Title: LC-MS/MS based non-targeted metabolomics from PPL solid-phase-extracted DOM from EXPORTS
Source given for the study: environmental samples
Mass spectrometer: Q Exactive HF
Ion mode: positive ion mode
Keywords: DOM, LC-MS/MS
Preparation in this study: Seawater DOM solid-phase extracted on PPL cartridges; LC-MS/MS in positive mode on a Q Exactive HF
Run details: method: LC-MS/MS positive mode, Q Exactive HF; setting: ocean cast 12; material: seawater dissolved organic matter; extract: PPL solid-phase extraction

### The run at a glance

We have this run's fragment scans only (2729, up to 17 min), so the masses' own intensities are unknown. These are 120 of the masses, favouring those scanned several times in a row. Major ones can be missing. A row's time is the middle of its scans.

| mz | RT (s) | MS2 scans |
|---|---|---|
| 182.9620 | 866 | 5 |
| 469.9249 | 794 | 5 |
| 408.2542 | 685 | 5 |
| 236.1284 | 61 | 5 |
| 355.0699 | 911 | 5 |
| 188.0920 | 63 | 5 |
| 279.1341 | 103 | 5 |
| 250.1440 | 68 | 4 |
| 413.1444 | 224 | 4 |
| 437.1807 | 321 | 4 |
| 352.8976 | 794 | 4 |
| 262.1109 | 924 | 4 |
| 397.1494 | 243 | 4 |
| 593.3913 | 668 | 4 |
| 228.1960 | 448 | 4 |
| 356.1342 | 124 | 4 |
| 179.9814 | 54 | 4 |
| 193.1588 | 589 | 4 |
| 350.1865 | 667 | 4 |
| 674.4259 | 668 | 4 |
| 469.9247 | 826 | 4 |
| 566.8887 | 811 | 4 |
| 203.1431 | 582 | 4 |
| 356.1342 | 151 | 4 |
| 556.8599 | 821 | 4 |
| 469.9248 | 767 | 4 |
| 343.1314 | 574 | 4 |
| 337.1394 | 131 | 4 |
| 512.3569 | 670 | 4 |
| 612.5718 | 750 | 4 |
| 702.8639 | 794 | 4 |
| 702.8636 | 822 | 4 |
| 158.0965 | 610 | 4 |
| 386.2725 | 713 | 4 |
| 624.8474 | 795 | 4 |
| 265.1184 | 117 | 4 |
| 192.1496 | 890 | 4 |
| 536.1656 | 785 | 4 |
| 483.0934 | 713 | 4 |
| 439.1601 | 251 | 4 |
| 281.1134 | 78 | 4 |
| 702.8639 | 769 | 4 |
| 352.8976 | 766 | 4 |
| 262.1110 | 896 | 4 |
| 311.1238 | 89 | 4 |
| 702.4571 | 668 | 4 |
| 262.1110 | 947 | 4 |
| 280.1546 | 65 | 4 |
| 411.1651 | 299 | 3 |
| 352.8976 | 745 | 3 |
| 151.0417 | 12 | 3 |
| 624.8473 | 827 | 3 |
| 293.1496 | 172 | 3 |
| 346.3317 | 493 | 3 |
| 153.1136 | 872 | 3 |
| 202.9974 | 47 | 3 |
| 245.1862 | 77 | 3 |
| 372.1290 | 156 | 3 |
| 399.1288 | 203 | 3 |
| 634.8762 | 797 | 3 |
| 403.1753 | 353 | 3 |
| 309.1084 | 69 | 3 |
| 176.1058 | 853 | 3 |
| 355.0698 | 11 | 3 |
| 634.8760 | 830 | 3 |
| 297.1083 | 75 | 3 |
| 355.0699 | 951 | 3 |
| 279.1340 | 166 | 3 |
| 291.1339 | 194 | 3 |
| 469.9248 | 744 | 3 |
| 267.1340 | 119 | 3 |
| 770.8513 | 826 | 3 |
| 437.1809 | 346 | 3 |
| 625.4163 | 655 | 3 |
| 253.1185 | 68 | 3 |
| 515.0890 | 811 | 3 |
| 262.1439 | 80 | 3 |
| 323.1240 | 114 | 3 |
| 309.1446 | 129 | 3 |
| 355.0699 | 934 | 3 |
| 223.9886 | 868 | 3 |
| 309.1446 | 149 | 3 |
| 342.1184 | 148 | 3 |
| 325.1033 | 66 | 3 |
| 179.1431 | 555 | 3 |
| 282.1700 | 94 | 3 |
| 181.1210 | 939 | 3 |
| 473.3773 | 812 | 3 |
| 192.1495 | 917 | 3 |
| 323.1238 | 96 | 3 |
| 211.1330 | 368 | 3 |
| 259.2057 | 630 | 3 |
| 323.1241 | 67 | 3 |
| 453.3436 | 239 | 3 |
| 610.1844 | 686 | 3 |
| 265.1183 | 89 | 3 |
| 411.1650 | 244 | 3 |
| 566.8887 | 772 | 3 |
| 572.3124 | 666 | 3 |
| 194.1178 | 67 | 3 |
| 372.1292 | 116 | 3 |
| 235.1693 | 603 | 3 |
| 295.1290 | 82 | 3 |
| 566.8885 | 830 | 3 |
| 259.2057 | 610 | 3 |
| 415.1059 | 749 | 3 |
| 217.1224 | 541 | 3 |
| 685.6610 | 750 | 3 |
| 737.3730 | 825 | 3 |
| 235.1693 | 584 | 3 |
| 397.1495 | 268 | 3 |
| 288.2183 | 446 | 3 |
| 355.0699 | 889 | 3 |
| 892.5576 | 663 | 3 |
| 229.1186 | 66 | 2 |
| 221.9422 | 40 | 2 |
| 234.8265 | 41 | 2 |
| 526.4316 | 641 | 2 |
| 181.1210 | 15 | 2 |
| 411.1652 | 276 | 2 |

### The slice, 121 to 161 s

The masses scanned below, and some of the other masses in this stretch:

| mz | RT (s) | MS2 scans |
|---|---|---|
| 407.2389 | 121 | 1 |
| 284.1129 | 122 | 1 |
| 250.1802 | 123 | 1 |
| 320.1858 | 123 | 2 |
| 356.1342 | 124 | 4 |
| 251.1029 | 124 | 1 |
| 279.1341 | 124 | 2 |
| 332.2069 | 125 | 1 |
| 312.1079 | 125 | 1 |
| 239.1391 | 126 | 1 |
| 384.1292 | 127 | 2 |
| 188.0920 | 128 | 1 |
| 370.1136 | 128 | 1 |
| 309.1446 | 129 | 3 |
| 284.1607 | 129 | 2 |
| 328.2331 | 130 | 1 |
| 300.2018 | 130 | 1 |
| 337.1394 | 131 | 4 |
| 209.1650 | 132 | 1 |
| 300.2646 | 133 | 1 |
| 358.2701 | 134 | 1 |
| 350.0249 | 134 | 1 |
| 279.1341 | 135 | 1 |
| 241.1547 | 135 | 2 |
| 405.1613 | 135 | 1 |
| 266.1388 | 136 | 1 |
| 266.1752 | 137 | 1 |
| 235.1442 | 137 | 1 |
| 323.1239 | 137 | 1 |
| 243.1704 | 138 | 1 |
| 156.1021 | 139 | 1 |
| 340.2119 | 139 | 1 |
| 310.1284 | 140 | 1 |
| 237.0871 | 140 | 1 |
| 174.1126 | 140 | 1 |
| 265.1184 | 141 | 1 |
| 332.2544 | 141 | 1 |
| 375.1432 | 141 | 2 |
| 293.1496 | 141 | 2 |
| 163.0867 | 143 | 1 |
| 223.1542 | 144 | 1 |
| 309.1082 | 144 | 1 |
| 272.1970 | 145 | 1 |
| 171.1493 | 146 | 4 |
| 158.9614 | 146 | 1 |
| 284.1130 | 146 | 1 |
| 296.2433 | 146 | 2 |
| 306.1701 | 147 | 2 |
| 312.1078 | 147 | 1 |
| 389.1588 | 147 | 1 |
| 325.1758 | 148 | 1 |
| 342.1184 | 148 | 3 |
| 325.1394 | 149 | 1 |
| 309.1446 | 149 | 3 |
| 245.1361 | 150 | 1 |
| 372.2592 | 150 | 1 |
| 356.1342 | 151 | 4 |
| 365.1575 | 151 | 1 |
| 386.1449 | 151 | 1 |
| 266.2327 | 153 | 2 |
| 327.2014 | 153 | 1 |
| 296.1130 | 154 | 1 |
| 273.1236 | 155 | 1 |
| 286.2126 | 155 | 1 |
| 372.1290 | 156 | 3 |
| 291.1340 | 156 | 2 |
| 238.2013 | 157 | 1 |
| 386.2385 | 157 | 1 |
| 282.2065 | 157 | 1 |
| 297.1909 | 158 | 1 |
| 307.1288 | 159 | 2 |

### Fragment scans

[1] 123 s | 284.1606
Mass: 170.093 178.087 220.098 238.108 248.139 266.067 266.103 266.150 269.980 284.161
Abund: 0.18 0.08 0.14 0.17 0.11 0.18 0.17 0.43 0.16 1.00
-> Best ion formula, uncertain: C13H22N3O4+. Another ion of the same compound would help confirm this.
Assigned peaks:
284.161 = C13H22N3O4+ (precursor)
266.150 = C13H20N3O3+
238.108 = C12H16NO4+
220.098 = C12H14NO3+
178.087 = C10H12NO2+
170.093 = C7H12N3O2+

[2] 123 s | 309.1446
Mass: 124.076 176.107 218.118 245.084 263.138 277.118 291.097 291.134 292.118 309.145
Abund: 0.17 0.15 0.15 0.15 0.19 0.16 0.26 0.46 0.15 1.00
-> Ion formula C15H21N2O5+; adduct and structure open.
Assigned peaks:
309.145 = C15H21N2O5+ (precursor)
292.118 = C15H18NO5+
218.118 = C13H16NO2+
176.107 = C11H14NO+
124.076 = C7H10NO+

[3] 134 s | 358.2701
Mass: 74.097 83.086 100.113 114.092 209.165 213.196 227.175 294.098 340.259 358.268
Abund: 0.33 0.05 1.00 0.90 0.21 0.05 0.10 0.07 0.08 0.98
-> Ranked ion formulas (unconfirmed): C18H36N3O4+ 0.60. Top candidate: [M+H]+ of C18H35N3O4. Assuming C18H36N3O4+: assigned ions: 213.196 C12H25N2O+, 209.165 C12H21N2O+, 114.092 C6H12NO+, 100.113 C6H14N+, 83.086 C6H11+, 74.097 C4H12N+.

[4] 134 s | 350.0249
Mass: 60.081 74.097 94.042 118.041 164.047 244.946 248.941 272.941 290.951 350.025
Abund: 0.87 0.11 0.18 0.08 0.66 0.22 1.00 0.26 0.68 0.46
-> Mass differences fit C3H9N to 290.951. Small ions: 74.097 C4H12N+.

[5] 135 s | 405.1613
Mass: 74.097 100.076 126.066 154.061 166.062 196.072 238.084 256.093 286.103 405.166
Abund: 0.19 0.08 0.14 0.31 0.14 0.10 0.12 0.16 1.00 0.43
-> Ranked ion formulas (unconfirmed): C15H25N4O9+ 0.60. Top candidate: [M+H]+ of C15H24N4O9. Assuming C15H25N4O9+: fragment formulas: 286.103 C11H16N3O6+, 256.093 C10H14N3O5+, 238.084 C10H12N3O4+, 196.072 C8H10N3O3+, 166.062 C7H8N3O2+, 154.061 C6H8N3O2+, 126.066 C5H8N3O+, 100.076 C5H10NO+, 74.097 C4H12N+.

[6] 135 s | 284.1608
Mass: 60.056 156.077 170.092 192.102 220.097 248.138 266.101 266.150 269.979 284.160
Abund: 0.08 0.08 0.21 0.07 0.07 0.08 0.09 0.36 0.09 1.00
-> Best ion formula, uncertain: C13H22N3O4+. The call may need more than this one scan.
Assigned peaks:
284.160 = C13H22N3O4+ (precursor)
266.150 = C13H20N3O3+
220.097 = C12H14NO3+
192.102 = C11H14NO2+
170.092 = C7H12N3O2+
156.077 = C6H10N3O2+
Chance of each structure for C13H21N3O4 [M+H]+:
Pro-Ala-Pro, CC(NC(=O)C1CCCN1)C(=O)N1CCCC1C(=O)O: 7%
Ala-Pro-Pro, CC(N)C(=O)N1CCCC1C(=O)N1CCCC1C(=O)O: 4%
other: 89%

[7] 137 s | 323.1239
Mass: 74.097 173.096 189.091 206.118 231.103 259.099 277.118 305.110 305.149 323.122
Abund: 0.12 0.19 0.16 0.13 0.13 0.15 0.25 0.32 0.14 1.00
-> Small ions: 74.097 C4H12N+.

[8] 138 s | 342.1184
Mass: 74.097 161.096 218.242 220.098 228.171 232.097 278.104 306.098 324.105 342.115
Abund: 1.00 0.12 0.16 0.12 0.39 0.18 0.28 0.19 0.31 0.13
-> C15H20NO8+; most likely C15H19NO8 as [M+H]+. No structure assigned.
Assigned peaks:
306.098 = C15H16NO6+
232.097 = C13H14NO3+
220.098 = C12H14NO3+
161.096 = C11H13O+
74.097 = C4H12N+

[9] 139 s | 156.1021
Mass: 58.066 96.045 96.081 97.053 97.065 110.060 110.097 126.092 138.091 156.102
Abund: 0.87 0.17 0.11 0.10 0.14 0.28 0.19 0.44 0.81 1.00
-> C8H14NO2+; most likely C8H13NO2 as [M+H]+. No structure assigned.
Assigned peaks:
156.102 = C8H14NO2+ (precursor)
138.091 = C8H12NO+
126.092 = C7H12NO+
110.097 = C7H12N+
110.060 = C6H8NO+
97.065 = C6H9O+
96.081 = C6H10N+
96.045 = C5H6NO+
58.066 = C3H8N+

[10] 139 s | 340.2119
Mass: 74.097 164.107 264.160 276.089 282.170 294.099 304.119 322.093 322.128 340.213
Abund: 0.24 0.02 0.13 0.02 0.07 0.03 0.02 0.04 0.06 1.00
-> Best ion formula, uncertain: C18H30NO5+.
Assigned peaks:
340.213 = C18H30NO5+ (precursor)
264.160 = C15H22NO3+
164.107 = C10H14NO+
74.097 = C4H12N+

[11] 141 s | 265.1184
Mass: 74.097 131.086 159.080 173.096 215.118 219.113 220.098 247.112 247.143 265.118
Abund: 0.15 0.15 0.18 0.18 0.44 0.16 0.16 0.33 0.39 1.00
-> Ion formula C13H17N2O4+; adduct and structure open.
Assigned peaks:
265.118 = C13H17N2O4+ (precursor)
220.098 = C12H14NO3+
219.113 = C12H15N2O2+
173.096 = C12H13O+
159.080 = C11H11O+
131.086 = C10H11+
74.097 = C4H12N+

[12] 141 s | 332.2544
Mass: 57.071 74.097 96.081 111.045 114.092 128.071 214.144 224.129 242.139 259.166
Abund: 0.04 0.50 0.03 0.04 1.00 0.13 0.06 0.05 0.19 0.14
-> Best ion formula, uncertain: C16H34N3O4+.
Assigned peaks:
259.166 = C12H23N2O4+
214.144 = C11H20NO3+
128.071 = C6H10NO2+
114.092 = C6H12NO+
74.097 = C4H12N+

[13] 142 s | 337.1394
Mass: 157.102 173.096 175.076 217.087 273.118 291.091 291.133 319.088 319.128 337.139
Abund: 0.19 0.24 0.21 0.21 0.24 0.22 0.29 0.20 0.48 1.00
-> Reads as metal adduct ion.

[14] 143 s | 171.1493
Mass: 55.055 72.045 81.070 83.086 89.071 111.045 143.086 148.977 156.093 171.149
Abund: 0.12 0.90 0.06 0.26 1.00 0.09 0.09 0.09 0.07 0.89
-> C9H19N2O+; most likely C9H18N2O as [M+H]+. No structure assigned.
Assigned peaks:
171.149 = C9H19N2O+ (precursor)
89.071 = C3H9N2O+
83.086 = C6H11+
81.070 = C6H9+
72.045 = C3H6NO+
55.055 = C4H7+
Chance of each structure for C9H18N2O [M+H]+:
3-Cyclohexyl-1,1-dimethylurea, CN(C)C(=O)NC1CCCCC1: 14%
other: 86%

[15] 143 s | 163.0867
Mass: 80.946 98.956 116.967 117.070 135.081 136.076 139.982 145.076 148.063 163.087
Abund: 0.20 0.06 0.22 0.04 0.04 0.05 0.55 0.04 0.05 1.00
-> Best ion formula, uncertain: C9H11N2O+.

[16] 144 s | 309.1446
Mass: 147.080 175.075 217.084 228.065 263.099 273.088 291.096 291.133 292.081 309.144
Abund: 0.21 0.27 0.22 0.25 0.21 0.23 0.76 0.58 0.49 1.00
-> Ion formula C15H21N2O5+; adduct and structure open. This scan alone may not settle the call.

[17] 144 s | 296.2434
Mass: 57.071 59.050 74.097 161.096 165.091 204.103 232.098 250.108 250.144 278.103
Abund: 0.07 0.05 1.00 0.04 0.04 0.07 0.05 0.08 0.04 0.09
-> Small ions: 74.097 C4H12N+, 57.071 C4H9+.

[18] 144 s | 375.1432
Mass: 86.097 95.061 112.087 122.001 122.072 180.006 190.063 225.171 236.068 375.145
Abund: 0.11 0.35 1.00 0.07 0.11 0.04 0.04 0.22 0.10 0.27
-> Small ions: 122.072 C6H8N3+, 112.087 C5H10N3+, 95.061 C5H7N2+, 86.097 C5H12N+.

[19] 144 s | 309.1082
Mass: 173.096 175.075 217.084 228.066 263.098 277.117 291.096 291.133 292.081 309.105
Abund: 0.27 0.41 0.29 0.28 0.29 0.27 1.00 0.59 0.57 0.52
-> Best ion formula, uncertain: C14H17N2O6+. This scan alone may not settle the call.

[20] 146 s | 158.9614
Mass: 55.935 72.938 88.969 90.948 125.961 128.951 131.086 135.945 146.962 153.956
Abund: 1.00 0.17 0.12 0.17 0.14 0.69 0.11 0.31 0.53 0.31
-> Reads as salt cluster ion.

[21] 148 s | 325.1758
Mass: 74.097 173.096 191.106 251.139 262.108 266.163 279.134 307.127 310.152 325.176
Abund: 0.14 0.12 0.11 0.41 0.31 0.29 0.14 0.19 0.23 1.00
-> Likely calcium adduct ion: CaC10H29N4O5+.

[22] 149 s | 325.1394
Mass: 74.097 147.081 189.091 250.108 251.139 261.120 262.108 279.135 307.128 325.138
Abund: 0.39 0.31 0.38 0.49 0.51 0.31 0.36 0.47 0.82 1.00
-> Mass differences fit CH2O2 to 279.135, C2H5NO2 to 250.108. Small ions: 74.097 C4H12N+.

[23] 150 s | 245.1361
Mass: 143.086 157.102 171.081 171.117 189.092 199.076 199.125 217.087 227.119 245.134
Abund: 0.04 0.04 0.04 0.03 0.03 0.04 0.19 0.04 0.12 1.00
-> Small ions: 171.117 C13H15+, 157.102 C12H13+, 143.086 C11H11+.

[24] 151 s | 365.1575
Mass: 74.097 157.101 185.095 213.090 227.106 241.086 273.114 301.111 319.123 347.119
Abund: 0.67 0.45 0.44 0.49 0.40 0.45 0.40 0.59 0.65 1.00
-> Mass differences fit C6H12O6 to 185.095. Small ions: 74.097 C4H12N+.

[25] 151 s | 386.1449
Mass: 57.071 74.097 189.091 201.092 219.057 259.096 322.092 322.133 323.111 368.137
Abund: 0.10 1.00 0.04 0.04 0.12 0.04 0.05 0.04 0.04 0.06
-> Best ion formula, uncertain: C17H24NO9+. Another ion of the same compound would help confirm this.
Assigned peaks:
201.092 = C13H13O2+
189.091 = C12H13O2+
74.097 = C4H12N+
57.071 = C4H9+

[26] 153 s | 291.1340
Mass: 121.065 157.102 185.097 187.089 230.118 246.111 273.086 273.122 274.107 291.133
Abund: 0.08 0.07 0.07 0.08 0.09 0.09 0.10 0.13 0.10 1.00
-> Ion formula C15H19N2O4+; adduct and structure open.
Assigned peaks:
291.133 = C15H19N2O4+ (precursor)
230.118 = C14H16NO2+
185.097 = C13H13O+
157.102 = C12H13+
121.065 = C8H9O+

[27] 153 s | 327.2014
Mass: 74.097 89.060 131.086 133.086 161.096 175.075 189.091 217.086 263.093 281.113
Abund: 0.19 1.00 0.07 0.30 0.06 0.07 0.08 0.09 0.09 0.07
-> [M+H]+ of C14H30O8; best candidate, uncertain: heptaethylene glycol, OCCOCCOCCOCCOCCOCCOCCO. Likely class: Organooxygen compounds.
Assigned peaks:
175.075 = C11H11O2+
161.096 = C11H13O+
133.086 = C6H13O3+
131.086 = C10H11+
89.060 = C4H9O2+
Chance of each structure for C14H30O8 [M+H]+:
heptaethylene glycol, OCCOCCOCCOCCOCCOCCOCCO: 62%
other: 38%

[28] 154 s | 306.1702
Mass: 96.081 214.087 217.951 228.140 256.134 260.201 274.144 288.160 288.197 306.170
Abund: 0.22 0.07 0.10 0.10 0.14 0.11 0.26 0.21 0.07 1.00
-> C17H24NO4+; most likely C17H23NO4 as [M+H]+. No structure assigned.
Assigned peaks:
306.170 = C17H24NO4+ (precursor)
288.160 = C17H22NO3+
274.144 = C16H20NO3+
256.134 = C16H18NO2+
228.140 = C15H18NO+
96.081 = C6H10N+

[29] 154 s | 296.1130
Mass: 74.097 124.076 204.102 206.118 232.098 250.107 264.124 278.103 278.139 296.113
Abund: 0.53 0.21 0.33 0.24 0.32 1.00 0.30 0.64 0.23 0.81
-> Ion formula C14H18NO6+; adduct and structure open.
Assigned peaks:
296.113 = C14H18NO6+ (precursor)
278.103 = C14H16NO5+
232.098 = C13H14NO3+
206.118 = C12H16NO2+
204.102 = C12H14NO2+
124.076 = C7H10NO+
74.097 = C4H12N+

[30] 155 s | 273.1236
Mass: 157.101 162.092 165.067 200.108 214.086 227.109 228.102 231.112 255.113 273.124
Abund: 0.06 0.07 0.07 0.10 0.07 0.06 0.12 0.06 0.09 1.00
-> Best ion formula, uncertain: C15H17N2O3+.
Assigned peaks:
273.124 = C15H17N2O3+ (precursor)
255.113 = C15H15N2O2+
214.086 = C13H12NO2+
200.108 = C13H14NO+
165.067 = C8H9N2O2+
162.092 = C10H12NO+
157.101 = C12H13+

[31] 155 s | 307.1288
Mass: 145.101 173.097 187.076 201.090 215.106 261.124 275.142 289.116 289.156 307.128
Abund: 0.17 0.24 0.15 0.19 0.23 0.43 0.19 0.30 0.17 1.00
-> Best ion formula, uncertain: C15H19N2O5+. This scan alone may not settle the call.
Assigned peaks:
307.128 = C15H19N2O5+ (precursor)
261.124 = C14H17N2O3+
187.076 = C12H11O2+
173.097 = C12H13O+
145.101 = C11H13+
Chance of each structure for C15H18N2O5 [M+H]+:
COc1ccc(CCN2C(=O)NC(CCC(=O)O)C2=O)cc1: 21%
other: 79%

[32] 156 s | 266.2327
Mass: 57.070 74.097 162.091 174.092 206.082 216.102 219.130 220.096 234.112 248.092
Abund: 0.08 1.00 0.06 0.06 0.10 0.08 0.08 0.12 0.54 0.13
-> Best ion formula, uncertain: C13H32NO4+. The call may need more than this one scan.
Assigned peaks:
57.070 = C4H9+

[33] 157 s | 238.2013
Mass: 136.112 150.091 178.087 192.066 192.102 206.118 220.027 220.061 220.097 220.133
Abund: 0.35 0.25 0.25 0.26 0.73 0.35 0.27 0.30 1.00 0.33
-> No annotation.

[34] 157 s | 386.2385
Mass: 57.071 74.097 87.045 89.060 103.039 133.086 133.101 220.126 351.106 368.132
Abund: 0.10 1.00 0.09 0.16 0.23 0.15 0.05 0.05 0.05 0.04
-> Best ion formula, uncertain: C16H36NO9+.
Assigned peaks:
133.101 = C10H13+
133.086 = C6H13O3+
103.039 = C4H7O3+
89.060 = C4H9O2+
87.045 = C4H7O2+
57.071 = C4H9+

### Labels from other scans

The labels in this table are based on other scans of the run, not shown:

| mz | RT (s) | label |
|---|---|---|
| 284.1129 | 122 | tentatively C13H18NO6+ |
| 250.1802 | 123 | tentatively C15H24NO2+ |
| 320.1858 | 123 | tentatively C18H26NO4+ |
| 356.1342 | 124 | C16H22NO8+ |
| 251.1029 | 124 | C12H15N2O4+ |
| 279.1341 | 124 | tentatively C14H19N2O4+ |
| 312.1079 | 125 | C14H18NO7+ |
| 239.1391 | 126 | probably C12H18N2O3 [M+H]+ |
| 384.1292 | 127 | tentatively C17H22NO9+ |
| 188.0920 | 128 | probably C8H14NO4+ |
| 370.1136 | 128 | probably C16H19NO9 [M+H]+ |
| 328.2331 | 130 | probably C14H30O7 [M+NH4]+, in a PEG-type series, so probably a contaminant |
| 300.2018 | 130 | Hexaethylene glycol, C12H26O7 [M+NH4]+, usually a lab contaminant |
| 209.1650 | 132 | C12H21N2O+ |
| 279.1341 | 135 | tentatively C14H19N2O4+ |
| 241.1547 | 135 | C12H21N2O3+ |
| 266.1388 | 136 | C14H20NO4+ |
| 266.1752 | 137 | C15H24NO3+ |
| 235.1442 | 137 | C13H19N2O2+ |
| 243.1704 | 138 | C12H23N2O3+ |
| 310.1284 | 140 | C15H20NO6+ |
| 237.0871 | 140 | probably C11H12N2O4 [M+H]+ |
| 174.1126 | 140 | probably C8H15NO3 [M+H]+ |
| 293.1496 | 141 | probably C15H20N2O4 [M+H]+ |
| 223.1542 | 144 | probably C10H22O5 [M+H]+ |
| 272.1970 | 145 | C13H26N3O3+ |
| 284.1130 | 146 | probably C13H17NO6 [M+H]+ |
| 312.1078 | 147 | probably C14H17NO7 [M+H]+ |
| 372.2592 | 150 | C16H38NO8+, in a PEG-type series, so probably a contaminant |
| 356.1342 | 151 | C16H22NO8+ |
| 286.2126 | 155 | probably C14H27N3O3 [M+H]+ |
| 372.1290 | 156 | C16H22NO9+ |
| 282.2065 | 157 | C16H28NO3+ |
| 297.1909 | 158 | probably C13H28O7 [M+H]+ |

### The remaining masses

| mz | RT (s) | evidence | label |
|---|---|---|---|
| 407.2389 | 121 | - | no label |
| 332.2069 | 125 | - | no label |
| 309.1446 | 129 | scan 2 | C15H21N2O5+ |
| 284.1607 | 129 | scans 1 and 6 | tentatively C13H22N3O4+ |
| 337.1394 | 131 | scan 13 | probably a metal adduct ion |
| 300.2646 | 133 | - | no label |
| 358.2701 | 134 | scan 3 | no label |
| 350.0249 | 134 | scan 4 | no label |
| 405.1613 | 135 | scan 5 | no label |
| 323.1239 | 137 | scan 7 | no label |
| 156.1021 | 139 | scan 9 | probably C8H13NO2 [M+H]+ |
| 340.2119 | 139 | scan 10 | tentatively C18H30NO5+ |
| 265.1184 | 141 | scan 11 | C13H17N2O4+ |
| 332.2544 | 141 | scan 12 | tentatively C16H34N3O4+ |
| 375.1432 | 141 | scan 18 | no label |
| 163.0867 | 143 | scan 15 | tentatively C9H11N2O+ |
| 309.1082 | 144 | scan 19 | tentatively C14H17N2O6+ |
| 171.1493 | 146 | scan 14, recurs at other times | probably C9H18N2O [M+H]+ (perhaps background, or a peak's tail) |
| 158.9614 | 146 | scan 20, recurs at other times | probably a salt cluster ion (perhaps background, or a peak's tail) |
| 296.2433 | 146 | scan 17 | no label |
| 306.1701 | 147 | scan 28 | probably C17H23NO4 [M+H]+ |
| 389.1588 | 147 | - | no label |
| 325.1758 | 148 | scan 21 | probably a calcium adduct ion |
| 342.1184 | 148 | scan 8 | probably C15H19NO8 [M+H]+ |
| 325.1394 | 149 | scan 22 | no label |
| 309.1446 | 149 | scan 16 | probably C15H21N2O5+ |
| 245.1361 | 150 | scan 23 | no label |
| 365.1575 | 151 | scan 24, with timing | probably [M+K]+ of the molecule that gives 327.2014 (tentatively heptaethylene glycol), usually a lab contaminant |
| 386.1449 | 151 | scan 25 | tentatively C17H24NO9+ |
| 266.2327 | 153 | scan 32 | tentatively C13H32NO4+ |
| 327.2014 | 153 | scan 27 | tentatively heptaethylene glycol, C14H30O8 [M+H]+, usually a lab contaminant |
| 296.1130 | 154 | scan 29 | C14H18NO6+ |
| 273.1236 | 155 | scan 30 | tentatively C15H17N2O3+ |
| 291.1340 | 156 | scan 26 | C15H19N2O4+ |
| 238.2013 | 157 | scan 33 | no label |
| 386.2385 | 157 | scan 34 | tentatively C16H36NO9+ |
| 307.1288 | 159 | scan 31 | tentatively C15H19N2O5+ |

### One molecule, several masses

- At 153 s, 2 masses probably come from one molecule, tentatively heptaethylene glycol (C14H30O8), usually a lab contaminant: 327.2014 [M+H]+ and 365.1575 [M+K]+.